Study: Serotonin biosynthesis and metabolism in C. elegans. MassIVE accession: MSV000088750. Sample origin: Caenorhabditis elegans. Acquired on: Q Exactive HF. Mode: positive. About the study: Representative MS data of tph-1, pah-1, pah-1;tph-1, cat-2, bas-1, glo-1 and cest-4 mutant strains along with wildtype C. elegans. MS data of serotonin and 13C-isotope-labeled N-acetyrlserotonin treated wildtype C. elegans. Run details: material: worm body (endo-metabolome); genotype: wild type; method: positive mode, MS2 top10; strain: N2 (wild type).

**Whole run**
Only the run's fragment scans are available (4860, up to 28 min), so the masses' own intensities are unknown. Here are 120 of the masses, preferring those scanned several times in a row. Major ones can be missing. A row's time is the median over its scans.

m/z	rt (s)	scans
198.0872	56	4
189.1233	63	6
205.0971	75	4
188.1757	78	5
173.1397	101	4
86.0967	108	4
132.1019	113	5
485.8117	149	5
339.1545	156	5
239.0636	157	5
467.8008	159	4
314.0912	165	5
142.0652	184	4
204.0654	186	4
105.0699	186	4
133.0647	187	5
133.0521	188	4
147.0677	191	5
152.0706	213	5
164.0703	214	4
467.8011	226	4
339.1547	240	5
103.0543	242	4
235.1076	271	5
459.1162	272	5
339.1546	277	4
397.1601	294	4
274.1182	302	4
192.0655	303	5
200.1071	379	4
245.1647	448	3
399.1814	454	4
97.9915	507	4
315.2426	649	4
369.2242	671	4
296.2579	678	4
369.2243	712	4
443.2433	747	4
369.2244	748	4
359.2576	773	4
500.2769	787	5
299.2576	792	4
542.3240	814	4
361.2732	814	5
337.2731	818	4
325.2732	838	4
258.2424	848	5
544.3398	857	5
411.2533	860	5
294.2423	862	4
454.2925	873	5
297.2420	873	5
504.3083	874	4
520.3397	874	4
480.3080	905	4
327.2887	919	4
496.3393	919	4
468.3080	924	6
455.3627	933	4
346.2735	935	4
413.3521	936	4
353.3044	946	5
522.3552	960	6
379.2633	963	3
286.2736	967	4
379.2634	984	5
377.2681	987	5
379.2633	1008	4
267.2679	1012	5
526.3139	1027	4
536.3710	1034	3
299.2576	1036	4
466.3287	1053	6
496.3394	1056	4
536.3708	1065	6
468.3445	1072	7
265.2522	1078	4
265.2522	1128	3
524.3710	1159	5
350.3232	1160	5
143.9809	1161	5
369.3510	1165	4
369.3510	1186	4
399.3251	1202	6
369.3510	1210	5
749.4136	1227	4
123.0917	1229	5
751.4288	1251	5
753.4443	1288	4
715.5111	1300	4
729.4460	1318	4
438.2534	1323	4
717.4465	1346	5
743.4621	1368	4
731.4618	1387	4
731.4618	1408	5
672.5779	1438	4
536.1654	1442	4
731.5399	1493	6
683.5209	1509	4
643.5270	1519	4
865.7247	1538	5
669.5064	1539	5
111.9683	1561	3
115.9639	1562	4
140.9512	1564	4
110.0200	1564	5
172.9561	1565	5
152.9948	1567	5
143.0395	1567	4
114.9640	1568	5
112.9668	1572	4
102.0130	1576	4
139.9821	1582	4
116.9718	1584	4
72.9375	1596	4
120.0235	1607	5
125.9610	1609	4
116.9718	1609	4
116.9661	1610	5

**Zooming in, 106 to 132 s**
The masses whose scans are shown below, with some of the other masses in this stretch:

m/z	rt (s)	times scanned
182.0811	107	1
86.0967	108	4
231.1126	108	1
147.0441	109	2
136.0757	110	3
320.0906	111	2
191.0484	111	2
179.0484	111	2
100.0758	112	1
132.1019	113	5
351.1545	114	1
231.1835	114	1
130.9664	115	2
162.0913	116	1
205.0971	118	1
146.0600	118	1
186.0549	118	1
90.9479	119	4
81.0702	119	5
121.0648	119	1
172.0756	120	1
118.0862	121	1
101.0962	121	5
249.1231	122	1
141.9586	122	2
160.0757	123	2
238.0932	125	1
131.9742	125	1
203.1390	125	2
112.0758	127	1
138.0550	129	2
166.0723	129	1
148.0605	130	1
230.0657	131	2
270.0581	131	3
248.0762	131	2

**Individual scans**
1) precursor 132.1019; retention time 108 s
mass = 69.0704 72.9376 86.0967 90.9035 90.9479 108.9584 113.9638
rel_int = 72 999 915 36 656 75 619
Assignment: Ion formula C6H14NO2+; adduct and structure open. Much of the strong signal is not assigned to this ion.

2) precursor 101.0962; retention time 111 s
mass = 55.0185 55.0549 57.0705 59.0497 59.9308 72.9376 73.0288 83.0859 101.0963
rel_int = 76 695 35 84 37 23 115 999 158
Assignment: C6H13O+; most likely C6H12O as [M+H]+. No structure assigned. Estimated probability 0.73.
Assigned peaks: 55.0549 C4H7+ (loss of C2H6O); 59.0497 C3H7O+ (loss of C3H6); 83.0859 C6H11+ (loss of H2O); 101.0963 C6H13O+ (precursor)

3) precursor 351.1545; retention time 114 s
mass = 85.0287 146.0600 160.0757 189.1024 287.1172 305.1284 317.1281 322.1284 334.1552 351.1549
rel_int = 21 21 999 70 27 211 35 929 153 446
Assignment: Ion formula probably C17H23N2O6+. Estimated probability 0.75.
Assigned peaks: 160.0757 C10H10NO+ (loss of C7H13NO5); 189.1024 C11H13N2O+ (loss of C6H10O5); 322.1284 C16H20NO6+ (loss of CH3N); 351.1549 C17H23N2O6+ (precursor)

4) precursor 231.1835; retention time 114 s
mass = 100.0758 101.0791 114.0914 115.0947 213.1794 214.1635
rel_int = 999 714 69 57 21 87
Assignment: Fragments with one fitting formula: 114.0914 C6H12NO+, 100.0758 C5H10NO+.

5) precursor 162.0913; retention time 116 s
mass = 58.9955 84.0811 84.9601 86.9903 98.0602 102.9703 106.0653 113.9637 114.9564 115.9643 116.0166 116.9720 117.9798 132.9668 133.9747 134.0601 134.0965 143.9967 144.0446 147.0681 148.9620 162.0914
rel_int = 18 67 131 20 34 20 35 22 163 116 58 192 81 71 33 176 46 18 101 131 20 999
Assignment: Ion formula C10H12NO+; adduct and structure open.

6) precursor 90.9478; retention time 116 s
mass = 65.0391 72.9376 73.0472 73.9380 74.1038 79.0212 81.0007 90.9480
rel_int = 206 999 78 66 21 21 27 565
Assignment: Neutral losses: H2O to 72.9376.

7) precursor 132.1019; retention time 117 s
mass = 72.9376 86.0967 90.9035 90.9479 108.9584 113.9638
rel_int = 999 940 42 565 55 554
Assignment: Ion formula C6H14NO2+; adduct and structure open. Much of the strong signal is not assigned to this ion.

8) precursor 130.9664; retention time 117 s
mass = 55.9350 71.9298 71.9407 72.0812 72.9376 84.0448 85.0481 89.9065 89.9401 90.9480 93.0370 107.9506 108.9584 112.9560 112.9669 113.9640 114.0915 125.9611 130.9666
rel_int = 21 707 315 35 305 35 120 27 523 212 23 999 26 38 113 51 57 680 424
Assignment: Reads as inorganic or metal-containing ion. Estimated probability 0.80.

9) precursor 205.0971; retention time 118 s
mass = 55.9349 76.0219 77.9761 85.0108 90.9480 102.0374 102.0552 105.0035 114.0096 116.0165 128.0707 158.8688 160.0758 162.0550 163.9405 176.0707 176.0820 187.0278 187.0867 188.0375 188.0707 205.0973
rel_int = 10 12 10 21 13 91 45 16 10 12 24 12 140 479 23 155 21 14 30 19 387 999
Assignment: C11H13N2O2+; most likely C11H12N2O2 as [M+H]+. No structure assigned. Estimated probability 0.83.
Assigned peaks: 102.0552 C4H8NO2+ (loss of C7H5N); 128.0707 C6H10NO2+ (loss of C5H3N); 160.0758 C10H10NO+ (loss of CH3NO); 162.0550 C9H8NO2+ (loss of C2H5N); 176.0707 C10H10NO2+ (loss of CH3N); 187.0867 C11H11N2O+ (loss of H2O); 188.0707 C11H10NO2+ (loss of NH3); 205.0973 C11H13N2O2+ (precursor)

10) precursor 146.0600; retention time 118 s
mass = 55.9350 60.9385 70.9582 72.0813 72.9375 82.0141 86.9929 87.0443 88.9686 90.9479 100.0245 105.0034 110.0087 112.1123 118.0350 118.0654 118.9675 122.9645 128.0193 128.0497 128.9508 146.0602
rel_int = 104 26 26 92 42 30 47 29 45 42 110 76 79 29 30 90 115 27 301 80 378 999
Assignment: Ion formula probably C9H8NO+. Much of the strong signal is not assigned to this ion.

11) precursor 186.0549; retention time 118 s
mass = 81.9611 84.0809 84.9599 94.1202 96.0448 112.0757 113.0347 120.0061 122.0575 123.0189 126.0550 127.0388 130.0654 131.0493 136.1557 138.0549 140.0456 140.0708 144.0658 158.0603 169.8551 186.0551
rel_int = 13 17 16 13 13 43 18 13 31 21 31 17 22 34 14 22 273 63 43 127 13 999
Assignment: Ion formula probably C11H8NO2+.

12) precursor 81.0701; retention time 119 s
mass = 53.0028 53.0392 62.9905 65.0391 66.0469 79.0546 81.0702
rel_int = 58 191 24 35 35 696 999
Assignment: Ion formula C6H9+; adduct and structure open.

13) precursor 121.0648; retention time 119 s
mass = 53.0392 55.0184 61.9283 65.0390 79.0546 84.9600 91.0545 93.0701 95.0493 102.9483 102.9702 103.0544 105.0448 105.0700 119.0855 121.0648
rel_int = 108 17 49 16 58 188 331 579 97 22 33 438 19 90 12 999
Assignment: Ion formula C8H9O+; adduct and structure open. Estimated probability 1.00.
Assigned peaks: 53.0392 C4H5+ (loss of C4H4O); 79.0546 C6H7+ (loss of C2H2O); 91.0545 C7H7+ (loss of CH2O); 93.0701 C7H9+ (loss of CO); 95.0493 C6H7O+ (loss of C2H2); 103.0544 C8H7+ (loss of H2O); 121.0648 C8H9O+ (precursor)

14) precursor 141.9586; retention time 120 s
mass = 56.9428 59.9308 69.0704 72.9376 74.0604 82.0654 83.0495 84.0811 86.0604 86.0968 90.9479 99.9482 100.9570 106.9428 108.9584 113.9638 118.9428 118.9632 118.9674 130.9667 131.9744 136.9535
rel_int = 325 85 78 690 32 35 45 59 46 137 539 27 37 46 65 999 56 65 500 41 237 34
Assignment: Reads as inorganic or metal-containing ion. Estimated probability 0.80.

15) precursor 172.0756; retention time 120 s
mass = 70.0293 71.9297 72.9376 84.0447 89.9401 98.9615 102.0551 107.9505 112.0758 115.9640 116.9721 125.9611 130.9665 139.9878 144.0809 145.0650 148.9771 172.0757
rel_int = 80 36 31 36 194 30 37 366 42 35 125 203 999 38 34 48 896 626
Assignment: Ion formula C11H10NO+; adduct and structure open. This ion alone may not settle the call. Much of the strong signal is not assigned to this ion.

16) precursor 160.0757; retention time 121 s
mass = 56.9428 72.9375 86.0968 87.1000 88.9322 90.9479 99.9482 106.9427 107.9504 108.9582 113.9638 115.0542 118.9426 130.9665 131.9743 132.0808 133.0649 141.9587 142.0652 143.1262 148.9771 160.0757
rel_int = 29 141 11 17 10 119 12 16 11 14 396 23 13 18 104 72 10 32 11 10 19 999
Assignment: Ion formula C10H10NO+; adduct and structure open. This ion alone may not settle the call.

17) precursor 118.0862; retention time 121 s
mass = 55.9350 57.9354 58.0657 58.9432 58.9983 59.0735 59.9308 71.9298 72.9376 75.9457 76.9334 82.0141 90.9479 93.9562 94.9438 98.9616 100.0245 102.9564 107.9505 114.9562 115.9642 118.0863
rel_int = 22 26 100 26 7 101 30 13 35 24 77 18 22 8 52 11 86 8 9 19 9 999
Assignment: Ion formula C5H12NO2+; adduct and structure open.

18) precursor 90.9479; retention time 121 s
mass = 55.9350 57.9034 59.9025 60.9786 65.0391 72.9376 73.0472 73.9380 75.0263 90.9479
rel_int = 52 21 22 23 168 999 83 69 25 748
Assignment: Neutral losses: H2O to 72.9376.

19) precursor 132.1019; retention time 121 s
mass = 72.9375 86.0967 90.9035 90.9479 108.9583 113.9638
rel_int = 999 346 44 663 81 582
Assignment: Ion formula C6H14NO2+; adduct and structure open. Much of the strong signal is not assigned to this ion.

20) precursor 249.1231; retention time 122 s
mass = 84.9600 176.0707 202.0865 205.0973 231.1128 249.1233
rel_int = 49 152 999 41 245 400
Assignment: C13H17N2O3+; most likely C13H16N2O3 as [M+H]+. No structure assigned. Estimated probability 0.92.
Assigned peaks: 176.0707 C10H10NO2+ (loss of C3H7NO); 202.0865 C12H12NO2+ (loss of CH5NO); 205.0973 C11H13N2O2+ (loss of C2H4O); 231.1128 C13H15N2O2+ (loss of H2O); 249.1233 C13H17N2O3+ (precursor)

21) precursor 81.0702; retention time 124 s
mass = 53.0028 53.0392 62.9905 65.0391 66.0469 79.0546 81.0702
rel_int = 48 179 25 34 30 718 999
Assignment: Ion formula C6H9+; adduct and structure open.

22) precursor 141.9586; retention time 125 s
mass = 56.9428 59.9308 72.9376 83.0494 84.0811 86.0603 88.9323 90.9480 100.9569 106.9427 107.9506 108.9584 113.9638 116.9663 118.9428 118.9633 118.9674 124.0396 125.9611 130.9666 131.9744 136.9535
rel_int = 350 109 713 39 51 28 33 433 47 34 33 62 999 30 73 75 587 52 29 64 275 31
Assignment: Reads as inorganic or metal-containing ion. Estimated probability 0.80.

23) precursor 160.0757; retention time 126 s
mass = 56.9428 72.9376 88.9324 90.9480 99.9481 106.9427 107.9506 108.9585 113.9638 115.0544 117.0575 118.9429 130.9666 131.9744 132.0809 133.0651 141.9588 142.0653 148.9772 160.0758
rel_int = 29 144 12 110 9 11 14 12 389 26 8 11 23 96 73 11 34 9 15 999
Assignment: Ion formula probably C10H10NO+. Possibly formed in the source.

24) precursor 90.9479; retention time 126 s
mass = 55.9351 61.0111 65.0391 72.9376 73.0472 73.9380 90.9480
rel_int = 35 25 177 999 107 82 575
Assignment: Neutral losses: H2O to 72.9376.

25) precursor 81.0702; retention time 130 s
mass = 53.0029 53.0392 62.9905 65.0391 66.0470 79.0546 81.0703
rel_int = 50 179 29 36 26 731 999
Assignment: Ion formula C6H9+; adduct and structure open.

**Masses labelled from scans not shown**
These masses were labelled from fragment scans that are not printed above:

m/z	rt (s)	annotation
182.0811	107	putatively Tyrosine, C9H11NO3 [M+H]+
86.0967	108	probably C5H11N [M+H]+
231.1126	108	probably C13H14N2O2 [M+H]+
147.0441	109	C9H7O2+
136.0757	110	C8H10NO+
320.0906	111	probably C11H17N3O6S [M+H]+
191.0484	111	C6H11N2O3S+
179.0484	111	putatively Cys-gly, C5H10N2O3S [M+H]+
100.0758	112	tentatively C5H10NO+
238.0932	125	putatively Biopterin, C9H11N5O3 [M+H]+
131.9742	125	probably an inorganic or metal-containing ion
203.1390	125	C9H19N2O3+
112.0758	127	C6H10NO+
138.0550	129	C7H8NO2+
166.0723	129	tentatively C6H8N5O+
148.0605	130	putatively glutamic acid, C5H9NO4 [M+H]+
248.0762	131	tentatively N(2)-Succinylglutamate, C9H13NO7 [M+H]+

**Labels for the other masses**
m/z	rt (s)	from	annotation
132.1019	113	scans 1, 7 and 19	probably C6H14NO2+ (the spectrum may be mixed)
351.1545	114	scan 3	tentatively C17H23N2O6+
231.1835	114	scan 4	unassigned
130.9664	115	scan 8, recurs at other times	probably an inorganic or metal-containing ion (perhaps background, or a peak's tail)
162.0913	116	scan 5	probably C10H12NO+
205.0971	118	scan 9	probably C11H12N2O2 [M+H]+
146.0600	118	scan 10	tentatively C9H8NO+ (the spectrum may be mixed)
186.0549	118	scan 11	tentatively C11H8NO2+
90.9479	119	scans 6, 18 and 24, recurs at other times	unassigned (perhaps background, or a peak's tail)
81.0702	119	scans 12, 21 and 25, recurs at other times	probably C6H9+ (perhaps background, or a peak's tail)
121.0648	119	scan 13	C8H9O+
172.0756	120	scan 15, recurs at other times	probably C11H10NO+ (the spectrum may be mixed) (perhaps background, or a peak's tail)
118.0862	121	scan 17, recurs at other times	probably C5H12NO2+ (perhaps background, or a peak's tail)
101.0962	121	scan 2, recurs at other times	probably C6H12O [M+H]+ (perhaps background, or a peak's tail)
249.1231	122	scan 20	probably C13H16N2O3 [M+H]+
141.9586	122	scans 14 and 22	probably an inorganic or metal-containing ion
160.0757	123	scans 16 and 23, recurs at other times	probably C10H10NO+ (perhaps background, or a peak's tail)
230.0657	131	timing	probably [M+H-H2O]+ of the molecule that gives 248.0762 (tentatively N(2)-Succinylglutamate)
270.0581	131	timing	probably [M+Na]+ of the molecule that gives 248.0762 (tentatively N(2)-Succinylglutamate)

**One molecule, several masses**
- At 131 s, 3 masses probably come from one molecule, tentatively N(2)-Succinylglutamate (C9H13NO7): 248.0762 [M+H]+, 270.0581 [M+Na]+ and 230.0657 [M+H-H2O]+.